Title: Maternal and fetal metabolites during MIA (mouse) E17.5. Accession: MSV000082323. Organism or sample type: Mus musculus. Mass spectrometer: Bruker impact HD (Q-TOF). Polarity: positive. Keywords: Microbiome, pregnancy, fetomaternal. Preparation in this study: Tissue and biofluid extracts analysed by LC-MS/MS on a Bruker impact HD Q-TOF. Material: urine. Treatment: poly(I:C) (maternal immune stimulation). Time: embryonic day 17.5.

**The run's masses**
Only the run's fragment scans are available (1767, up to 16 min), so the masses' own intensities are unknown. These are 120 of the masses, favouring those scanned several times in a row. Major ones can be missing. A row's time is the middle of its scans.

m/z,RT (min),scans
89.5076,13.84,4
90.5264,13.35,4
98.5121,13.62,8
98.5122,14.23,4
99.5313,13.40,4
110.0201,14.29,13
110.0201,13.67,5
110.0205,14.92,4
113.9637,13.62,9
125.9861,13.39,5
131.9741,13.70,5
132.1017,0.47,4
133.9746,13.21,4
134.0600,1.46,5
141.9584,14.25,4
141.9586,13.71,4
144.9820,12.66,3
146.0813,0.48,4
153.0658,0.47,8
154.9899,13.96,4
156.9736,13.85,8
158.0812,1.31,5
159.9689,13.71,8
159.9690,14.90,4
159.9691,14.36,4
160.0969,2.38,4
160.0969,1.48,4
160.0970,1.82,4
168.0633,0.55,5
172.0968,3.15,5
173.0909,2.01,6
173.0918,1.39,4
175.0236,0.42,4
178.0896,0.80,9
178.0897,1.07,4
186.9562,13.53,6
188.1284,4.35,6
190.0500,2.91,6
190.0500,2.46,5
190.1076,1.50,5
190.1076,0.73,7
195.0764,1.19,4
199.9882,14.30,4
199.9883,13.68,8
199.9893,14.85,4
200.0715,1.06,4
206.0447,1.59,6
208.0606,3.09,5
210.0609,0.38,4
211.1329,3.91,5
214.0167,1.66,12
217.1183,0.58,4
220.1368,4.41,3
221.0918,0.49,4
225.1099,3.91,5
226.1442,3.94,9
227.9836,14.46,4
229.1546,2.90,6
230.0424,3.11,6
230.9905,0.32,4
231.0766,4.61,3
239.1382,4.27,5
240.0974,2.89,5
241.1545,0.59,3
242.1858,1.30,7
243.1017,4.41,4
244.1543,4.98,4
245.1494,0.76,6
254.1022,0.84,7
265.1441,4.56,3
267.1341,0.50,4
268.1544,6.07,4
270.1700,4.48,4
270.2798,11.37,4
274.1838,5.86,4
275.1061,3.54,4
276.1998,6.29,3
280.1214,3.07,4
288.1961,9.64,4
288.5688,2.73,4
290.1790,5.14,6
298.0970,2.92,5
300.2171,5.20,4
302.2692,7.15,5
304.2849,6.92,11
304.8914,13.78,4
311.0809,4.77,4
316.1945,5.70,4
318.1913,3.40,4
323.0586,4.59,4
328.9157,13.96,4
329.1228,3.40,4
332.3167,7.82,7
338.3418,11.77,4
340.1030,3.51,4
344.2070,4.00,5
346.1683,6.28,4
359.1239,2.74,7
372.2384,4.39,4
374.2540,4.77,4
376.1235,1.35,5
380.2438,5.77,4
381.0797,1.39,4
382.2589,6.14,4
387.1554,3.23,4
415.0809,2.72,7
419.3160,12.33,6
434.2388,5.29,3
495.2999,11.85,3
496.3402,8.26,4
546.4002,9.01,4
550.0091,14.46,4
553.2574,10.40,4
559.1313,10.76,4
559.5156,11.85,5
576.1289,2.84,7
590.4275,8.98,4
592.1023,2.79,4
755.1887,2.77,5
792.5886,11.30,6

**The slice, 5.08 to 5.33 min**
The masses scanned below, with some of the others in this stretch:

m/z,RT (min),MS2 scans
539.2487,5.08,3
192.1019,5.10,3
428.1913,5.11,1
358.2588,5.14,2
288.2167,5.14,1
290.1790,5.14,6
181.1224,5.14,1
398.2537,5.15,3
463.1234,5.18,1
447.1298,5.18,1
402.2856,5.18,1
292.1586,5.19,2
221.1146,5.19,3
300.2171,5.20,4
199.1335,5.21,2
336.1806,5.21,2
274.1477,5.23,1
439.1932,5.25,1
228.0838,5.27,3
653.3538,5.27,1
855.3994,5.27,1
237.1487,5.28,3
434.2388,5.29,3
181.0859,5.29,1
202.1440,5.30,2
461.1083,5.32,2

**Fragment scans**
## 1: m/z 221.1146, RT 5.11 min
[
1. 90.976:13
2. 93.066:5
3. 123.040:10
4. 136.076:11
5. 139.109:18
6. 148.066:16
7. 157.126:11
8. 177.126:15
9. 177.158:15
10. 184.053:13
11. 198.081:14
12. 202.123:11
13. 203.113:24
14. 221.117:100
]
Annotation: Precursor loses CO2 to 177.126.

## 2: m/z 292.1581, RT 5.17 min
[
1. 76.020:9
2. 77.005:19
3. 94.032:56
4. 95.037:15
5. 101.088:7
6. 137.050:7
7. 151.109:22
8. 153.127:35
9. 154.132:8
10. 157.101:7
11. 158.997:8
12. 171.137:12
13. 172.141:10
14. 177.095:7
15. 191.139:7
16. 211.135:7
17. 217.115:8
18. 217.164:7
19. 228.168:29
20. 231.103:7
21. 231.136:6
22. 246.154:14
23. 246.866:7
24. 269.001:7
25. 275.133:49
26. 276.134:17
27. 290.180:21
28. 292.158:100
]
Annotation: Formula candidates: C13H26NO4S+, score 0.76. The first would be C13H25NO4S as [M+H]+. If C13H26NO4S+: fragment formulas: 275.133 C13H23O4S+, 94.032 C2H8NOS+.

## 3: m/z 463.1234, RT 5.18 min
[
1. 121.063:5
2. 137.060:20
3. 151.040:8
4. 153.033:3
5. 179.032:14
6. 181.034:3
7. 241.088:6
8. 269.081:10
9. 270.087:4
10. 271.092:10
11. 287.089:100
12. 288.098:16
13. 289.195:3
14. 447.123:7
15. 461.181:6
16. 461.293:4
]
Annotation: Formula candidates: C23H19N4O7+, score 0.10. Precursor loses C6H8O6 to 287.089.

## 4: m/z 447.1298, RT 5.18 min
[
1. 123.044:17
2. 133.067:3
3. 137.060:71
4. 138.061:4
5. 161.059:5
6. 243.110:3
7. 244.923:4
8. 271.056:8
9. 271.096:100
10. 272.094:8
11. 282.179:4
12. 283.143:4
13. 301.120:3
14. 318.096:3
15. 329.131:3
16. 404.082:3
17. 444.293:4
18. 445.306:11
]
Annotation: Fragments: 271.096 C16H15O4+, 161.059 C10H9O2+, 137.060 C8H9O2+, 123.044 C7H7O2+. Ion formula C22H23O10+; adduct and structure open.

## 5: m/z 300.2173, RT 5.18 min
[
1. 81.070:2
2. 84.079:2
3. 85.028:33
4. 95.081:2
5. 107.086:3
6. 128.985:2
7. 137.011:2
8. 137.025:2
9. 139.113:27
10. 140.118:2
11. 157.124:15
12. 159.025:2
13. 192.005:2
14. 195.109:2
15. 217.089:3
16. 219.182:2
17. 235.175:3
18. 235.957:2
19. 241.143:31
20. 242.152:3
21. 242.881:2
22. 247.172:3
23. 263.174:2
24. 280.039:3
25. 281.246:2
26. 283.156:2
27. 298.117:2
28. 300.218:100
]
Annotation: Peaks explained: 241.143 C13H21O4+, 139.113 C9H15O+, 107.086 C8H11+, 85.028 C4H5O2+, 81.070 C6H9+. Ion formula C16H30NO4+; adduct and structure open.

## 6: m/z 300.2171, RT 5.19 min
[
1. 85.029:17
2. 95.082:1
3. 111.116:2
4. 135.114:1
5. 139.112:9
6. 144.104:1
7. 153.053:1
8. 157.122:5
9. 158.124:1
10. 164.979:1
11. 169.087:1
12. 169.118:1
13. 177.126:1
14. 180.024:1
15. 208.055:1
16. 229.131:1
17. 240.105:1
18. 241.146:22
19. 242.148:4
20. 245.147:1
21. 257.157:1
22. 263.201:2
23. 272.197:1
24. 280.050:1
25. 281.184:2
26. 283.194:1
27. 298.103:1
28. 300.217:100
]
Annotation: Fragment formulas: 157.122 C9H17O2+, 139.112 C9H15O+, 111.116 C8H15+, 85.029 C4H5O2+. CAR 9:1, C16H29NO4, [M+H]+; acylcarnitine by its class-specific fragments. Double-bond position and branching are not determined.

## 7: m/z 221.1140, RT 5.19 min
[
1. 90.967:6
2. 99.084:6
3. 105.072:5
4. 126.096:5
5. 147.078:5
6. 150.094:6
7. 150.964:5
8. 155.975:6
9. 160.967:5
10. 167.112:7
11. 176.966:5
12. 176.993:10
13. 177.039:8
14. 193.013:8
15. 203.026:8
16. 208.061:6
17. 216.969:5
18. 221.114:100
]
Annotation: Ion formula C11H18NaO3+; adduct and structure open. Another ion of the same compound would help confirm this.

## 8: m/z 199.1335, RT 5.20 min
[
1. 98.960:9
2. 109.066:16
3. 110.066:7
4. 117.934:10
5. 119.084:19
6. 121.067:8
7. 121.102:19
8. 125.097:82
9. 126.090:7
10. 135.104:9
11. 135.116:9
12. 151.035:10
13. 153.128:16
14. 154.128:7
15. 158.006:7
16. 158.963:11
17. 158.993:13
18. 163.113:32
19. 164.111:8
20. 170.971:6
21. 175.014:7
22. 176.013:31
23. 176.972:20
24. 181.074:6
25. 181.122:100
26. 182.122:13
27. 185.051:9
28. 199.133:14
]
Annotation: Fragment formulas: 181.122 C11H17O2+, 163.113 C11H15O+, 125.097 C8H13O+, 121.102 C9H13+, 119.084 C9H11+, 109.066 C7H9O+. Likely formula C11H18O3 ([M+H]+, ion C11H19O3+).

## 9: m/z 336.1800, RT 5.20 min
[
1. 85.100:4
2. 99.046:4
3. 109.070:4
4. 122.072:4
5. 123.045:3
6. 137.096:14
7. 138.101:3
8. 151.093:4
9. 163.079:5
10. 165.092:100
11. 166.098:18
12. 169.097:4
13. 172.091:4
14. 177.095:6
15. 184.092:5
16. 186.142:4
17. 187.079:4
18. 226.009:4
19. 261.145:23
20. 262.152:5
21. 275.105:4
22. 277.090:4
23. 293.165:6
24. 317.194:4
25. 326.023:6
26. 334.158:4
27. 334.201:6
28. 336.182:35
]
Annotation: Assigned ions: 165.092 C10H13O2+, 137.096 C9H13O+, 85.100 C6H13+. Tentative composition C18H26NO5+.

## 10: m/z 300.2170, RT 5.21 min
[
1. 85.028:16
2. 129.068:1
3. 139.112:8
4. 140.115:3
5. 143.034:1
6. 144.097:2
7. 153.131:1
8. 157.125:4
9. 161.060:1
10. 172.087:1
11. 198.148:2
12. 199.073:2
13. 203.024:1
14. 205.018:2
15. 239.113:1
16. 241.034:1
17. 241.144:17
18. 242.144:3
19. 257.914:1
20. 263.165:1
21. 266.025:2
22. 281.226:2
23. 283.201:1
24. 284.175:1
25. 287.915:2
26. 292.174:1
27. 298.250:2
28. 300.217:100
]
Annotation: Assigned product ions: 241.144 C13H21O4+, 85.028 C4H5O2+. Ion formula C16H30NO4+; adduct and structure open. Likely class: Fatty Acyls.

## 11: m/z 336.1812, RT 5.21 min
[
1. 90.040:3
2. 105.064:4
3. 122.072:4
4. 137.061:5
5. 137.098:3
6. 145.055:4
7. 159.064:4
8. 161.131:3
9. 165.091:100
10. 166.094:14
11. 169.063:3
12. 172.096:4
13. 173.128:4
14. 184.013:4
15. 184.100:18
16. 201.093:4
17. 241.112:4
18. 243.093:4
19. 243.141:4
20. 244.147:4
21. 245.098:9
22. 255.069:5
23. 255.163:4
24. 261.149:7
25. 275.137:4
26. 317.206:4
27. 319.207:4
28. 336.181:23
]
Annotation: Tentative composition C18H26NO5+.

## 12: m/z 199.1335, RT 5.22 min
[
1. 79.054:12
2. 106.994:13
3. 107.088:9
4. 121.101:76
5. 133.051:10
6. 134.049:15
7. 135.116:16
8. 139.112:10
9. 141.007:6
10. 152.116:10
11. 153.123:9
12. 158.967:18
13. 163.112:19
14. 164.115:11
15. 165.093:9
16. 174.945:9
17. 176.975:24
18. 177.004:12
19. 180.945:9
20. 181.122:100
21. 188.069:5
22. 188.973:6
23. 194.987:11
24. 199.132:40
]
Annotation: Fragment formulas: 181.122 C11H17O2+, 163.112 C11H15O+, 135.116 C10H15+, 121.101 C9H13+. Tentative composition C11H19O3+.

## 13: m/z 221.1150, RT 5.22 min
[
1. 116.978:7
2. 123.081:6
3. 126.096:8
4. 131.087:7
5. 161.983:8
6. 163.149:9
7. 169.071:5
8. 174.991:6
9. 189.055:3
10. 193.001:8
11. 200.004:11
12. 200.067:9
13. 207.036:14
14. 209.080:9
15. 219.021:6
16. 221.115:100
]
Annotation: Elutes with scan 8, and together they fit one molecule, C11H18O3, as [M+H]+ there and [M+Na]+ here. The ion is then C11H18NaO3+.

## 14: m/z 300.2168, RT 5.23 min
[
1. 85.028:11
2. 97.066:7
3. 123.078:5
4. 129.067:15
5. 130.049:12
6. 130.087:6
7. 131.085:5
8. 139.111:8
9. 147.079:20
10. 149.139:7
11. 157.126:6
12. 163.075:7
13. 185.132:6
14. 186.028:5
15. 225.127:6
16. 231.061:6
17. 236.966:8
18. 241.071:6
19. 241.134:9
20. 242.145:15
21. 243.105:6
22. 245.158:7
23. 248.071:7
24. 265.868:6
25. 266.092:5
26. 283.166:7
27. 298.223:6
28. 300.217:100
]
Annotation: Tentative composition C16H30NO4+. This scan alone may not settle the call.

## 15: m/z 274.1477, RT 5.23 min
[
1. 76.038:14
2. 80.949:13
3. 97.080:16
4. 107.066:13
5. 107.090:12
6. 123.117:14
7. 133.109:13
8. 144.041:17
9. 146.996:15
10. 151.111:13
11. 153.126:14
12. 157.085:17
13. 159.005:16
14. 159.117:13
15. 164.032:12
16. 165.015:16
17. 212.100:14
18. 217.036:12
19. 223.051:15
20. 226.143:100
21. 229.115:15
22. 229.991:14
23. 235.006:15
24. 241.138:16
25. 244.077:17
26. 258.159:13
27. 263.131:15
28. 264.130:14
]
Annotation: Low-mass fragments fit 123.117 C9H15+, 76.038 C2H6NO2+.

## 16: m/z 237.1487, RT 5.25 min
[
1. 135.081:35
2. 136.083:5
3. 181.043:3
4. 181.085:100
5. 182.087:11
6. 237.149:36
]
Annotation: Fragments: 181.085 C10H13O3+, 135.081 C9H11O+. Ion formula C14H21O3+; adduct and structure open.

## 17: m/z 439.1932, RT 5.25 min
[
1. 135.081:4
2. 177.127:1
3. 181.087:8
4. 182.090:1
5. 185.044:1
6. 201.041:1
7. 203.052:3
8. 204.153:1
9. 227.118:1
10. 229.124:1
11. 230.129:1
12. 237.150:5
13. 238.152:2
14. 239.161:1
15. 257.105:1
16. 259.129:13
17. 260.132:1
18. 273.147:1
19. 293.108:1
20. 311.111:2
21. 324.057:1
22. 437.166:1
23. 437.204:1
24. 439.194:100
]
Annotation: Assigned ions: 259.129 C14H20NaO3+, 237.150 C14H21O3+, 181.087 C10H13O3+. Tentative composition C20H32NaO9+.

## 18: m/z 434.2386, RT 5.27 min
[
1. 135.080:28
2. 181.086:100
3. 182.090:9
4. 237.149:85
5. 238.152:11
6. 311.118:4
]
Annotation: Peaks explained: 237.149 C14H21O3+, 181.086 C10H13O3+, 135.080 C9H11O+. Likely formula C20H32O9 ([M+NH4]+, ion C20H36NO9+).

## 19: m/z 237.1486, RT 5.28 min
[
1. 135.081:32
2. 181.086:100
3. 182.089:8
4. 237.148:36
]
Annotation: Fragment formulas: 181.086 C10H13O3+, 135.081 C9H11O+. Ion formula C14H21O3+; adduct and structure open.

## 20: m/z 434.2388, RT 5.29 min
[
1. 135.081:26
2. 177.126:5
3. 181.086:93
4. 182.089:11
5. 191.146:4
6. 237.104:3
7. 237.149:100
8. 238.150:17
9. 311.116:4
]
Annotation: Assigned product ions: 237.149 C14H21O3+, 181.086 C10H13O3+. Likely formula C20H32O9 ([M+NH4]+, ion C20H36NO9+).

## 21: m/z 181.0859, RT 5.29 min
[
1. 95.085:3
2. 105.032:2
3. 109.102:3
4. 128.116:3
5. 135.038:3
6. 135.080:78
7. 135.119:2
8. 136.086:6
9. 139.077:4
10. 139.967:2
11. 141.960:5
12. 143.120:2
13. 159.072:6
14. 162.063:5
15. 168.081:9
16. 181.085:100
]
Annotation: Assigned product ions: 135.080 C9H11O+, 109.102 C8H13+. Likely formula C10H12O3 ([M+H]+, ion C10H13O3+).
Possible structures for C10H12O3 [M+H]+ (probability): Ethyl (R)-(-)-mandelate, CCOC(=O)C(O)c1ccccc1 (0.15) | none of these (0.85)

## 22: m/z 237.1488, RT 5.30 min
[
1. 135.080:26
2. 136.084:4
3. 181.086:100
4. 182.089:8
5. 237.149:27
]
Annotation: Peaks explained: 181.086 C10H13O3+, 135.080 C9H11O+. Ion formula C14H21O3+; adduct and structure open.

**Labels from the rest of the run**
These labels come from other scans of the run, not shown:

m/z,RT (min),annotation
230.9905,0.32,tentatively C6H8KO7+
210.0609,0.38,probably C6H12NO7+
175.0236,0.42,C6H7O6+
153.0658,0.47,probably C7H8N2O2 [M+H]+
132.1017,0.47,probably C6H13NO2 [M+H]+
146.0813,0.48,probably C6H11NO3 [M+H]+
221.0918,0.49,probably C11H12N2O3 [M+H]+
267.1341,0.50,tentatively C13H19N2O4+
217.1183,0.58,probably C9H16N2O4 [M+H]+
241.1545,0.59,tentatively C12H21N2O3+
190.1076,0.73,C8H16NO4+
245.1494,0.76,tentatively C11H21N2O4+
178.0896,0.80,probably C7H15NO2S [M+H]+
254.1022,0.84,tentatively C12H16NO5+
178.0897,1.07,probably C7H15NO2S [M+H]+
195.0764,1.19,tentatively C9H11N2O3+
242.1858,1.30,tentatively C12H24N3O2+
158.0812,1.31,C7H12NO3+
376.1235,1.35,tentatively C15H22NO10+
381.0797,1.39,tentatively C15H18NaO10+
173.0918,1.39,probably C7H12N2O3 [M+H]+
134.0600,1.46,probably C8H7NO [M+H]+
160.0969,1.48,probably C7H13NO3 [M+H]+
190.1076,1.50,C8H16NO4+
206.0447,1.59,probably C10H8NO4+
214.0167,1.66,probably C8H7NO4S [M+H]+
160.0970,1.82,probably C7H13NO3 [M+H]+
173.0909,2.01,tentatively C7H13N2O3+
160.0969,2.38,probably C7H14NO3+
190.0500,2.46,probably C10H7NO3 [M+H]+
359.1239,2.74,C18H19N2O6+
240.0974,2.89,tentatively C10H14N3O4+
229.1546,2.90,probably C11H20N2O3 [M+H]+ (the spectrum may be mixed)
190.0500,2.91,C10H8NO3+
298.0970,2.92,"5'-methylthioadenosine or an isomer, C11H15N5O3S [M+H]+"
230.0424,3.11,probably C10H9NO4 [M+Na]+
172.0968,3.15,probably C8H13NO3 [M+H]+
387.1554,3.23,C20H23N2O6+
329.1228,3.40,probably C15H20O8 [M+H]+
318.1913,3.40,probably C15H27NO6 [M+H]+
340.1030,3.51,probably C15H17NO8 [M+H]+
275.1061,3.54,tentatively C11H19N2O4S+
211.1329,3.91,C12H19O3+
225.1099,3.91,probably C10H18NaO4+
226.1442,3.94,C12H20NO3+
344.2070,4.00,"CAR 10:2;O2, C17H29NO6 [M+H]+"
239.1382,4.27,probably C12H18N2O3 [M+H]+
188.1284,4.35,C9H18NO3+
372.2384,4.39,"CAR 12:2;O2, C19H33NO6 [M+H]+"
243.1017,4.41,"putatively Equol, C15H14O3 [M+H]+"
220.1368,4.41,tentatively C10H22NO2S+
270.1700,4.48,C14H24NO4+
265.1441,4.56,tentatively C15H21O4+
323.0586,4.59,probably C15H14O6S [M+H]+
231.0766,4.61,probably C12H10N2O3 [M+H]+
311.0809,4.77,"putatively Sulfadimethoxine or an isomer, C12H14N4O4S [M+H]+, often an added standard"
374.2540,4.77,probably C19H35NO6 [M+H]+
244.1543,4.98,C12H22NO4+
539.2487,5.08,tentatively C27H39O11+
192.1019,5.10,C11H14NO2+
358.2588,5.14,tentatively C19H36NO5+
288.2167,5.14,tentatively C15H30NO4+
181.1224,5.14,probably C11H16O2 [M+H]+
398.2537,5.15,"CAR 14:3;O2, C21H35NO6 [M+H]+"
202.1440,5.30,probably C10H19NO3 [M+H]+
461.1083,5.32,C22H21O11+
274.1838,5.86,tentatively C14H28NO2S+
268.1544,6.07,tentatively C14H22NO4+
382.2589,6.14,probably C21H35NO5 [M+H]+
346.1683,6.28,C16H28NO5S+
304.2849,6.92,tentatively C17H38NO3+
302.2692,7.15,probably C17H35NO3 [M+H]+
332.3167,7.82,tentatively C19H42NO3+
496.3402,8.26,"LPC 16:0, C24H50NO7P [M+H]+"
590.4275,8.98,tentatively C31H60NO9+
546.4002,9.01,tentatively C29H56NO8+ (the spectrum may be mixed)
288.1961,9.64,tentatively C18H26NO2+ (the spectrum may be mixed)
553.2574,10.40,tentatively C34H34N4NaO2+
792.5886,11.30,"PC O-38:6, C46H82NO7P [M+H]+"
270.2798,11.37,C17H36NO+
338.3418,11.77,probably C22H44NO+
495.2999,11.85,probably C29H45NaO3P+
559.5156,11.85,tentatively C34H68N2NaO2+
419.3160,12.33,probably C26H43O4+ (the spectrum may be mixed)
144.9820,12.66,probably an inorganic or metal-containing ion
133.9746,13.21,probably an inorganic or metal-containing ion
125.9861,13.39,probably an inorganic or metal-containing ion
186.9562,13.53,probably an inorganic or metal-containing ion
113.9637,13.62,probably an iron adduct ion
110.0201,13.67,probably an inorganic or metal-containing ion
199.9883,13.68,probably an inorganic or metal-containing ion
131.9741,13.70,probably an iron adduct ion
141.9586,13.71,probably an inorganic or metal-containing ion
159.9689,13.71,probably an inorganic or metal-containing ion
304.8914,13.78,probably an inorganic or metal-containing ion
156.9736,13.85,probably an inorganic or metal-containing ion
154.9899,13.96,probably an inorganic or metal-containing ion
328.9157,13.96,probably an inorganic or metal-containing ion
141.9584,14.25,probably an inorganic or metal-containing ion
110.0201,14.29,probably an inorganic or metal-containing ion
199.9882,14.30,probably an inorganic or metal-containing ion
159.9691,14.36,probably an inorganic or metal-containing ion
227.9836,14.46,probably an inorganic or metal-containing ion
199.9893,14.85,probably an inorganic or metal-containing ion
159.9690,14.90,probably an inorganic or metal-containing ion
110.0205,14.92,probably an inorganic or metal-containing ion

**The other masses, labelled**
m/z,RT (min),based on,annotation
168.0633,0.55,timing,probably [M+Na]+ of the molecule that gives 146.0813 (C6H11NO3)
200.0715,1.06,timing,probably [M+Na]+ of the molecule that gives 178.0897 (C7H15NO2S)
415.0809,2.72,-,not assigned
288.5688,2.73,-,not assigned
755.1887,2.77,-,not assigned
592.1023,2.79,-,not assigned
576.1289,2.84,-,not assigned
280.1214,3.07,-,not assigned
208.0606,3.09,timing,probably [M+H]+ of the molecule that gives 230.0424 (C10H9NO4)
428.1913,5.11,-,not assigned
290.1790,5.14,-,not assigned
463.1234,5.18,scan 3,not assigned
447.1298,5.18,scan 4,C22H23O10+
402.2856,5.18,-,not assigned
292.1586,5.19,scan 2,not assigned
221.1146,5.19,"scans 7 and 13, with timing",probably [M+Na]+ of the molecule that gives 199.1335 (C11H18O3)
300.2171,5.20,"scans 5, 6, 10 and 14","CAR 9:1, C16H29NO4 [M+H]+"
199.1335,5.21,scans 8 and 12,probably C11H18O3 [M+H]+
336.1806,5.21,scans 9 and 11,tentatively C18H26NO5+
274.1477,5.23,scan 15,not assigned
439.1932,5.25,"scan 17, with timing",probably [M+Na]+ of the molecule that gives 434.2388 (C20H32O9)
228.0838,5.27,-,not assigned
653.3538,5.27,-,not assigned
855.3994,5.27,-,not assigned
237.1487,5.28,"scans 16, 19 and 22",C14H21O3+
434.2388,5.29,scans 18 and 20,probably C20H32O9 [M+NH4]+
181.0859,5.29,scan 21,probably C10H12O3 [M+H]+
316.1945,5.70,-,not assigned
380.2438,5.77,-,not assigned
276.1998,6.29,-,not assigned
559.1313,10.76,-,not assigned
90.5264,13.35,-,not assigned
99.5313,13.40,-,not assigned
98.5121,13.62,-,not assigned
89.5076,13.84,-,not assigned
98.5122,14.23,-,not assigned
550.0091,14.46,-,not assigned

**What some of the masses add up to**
- At 0.48 min, 2 masses probably come from one molecule, C6H11NO3: 146.0813 [M+H]+ and 168.0633 [M+Na]+.
- At 1.07 min, 2 masses probably come from one molecule, C7H15NO2S: 178.0897 [M+H]+ and 200.0715 [M+Na]+.
- At 3.11 min, 2 masses probably come from one molecule, C10H9NO4: 230.0424 [M+Na]+ and 208.0606 [M+H]+.
- At 5.21 min, 2 masses probably come from one molecule, C11H18O3: 199.1335 [M+H]+ and 221.1146 [M+Na]+.
- At 5.29 min, 2 masses probably come from one molecule, C20H32O9: 434.2388 [M+NH4]+ and 439.1932 [M+Na]+.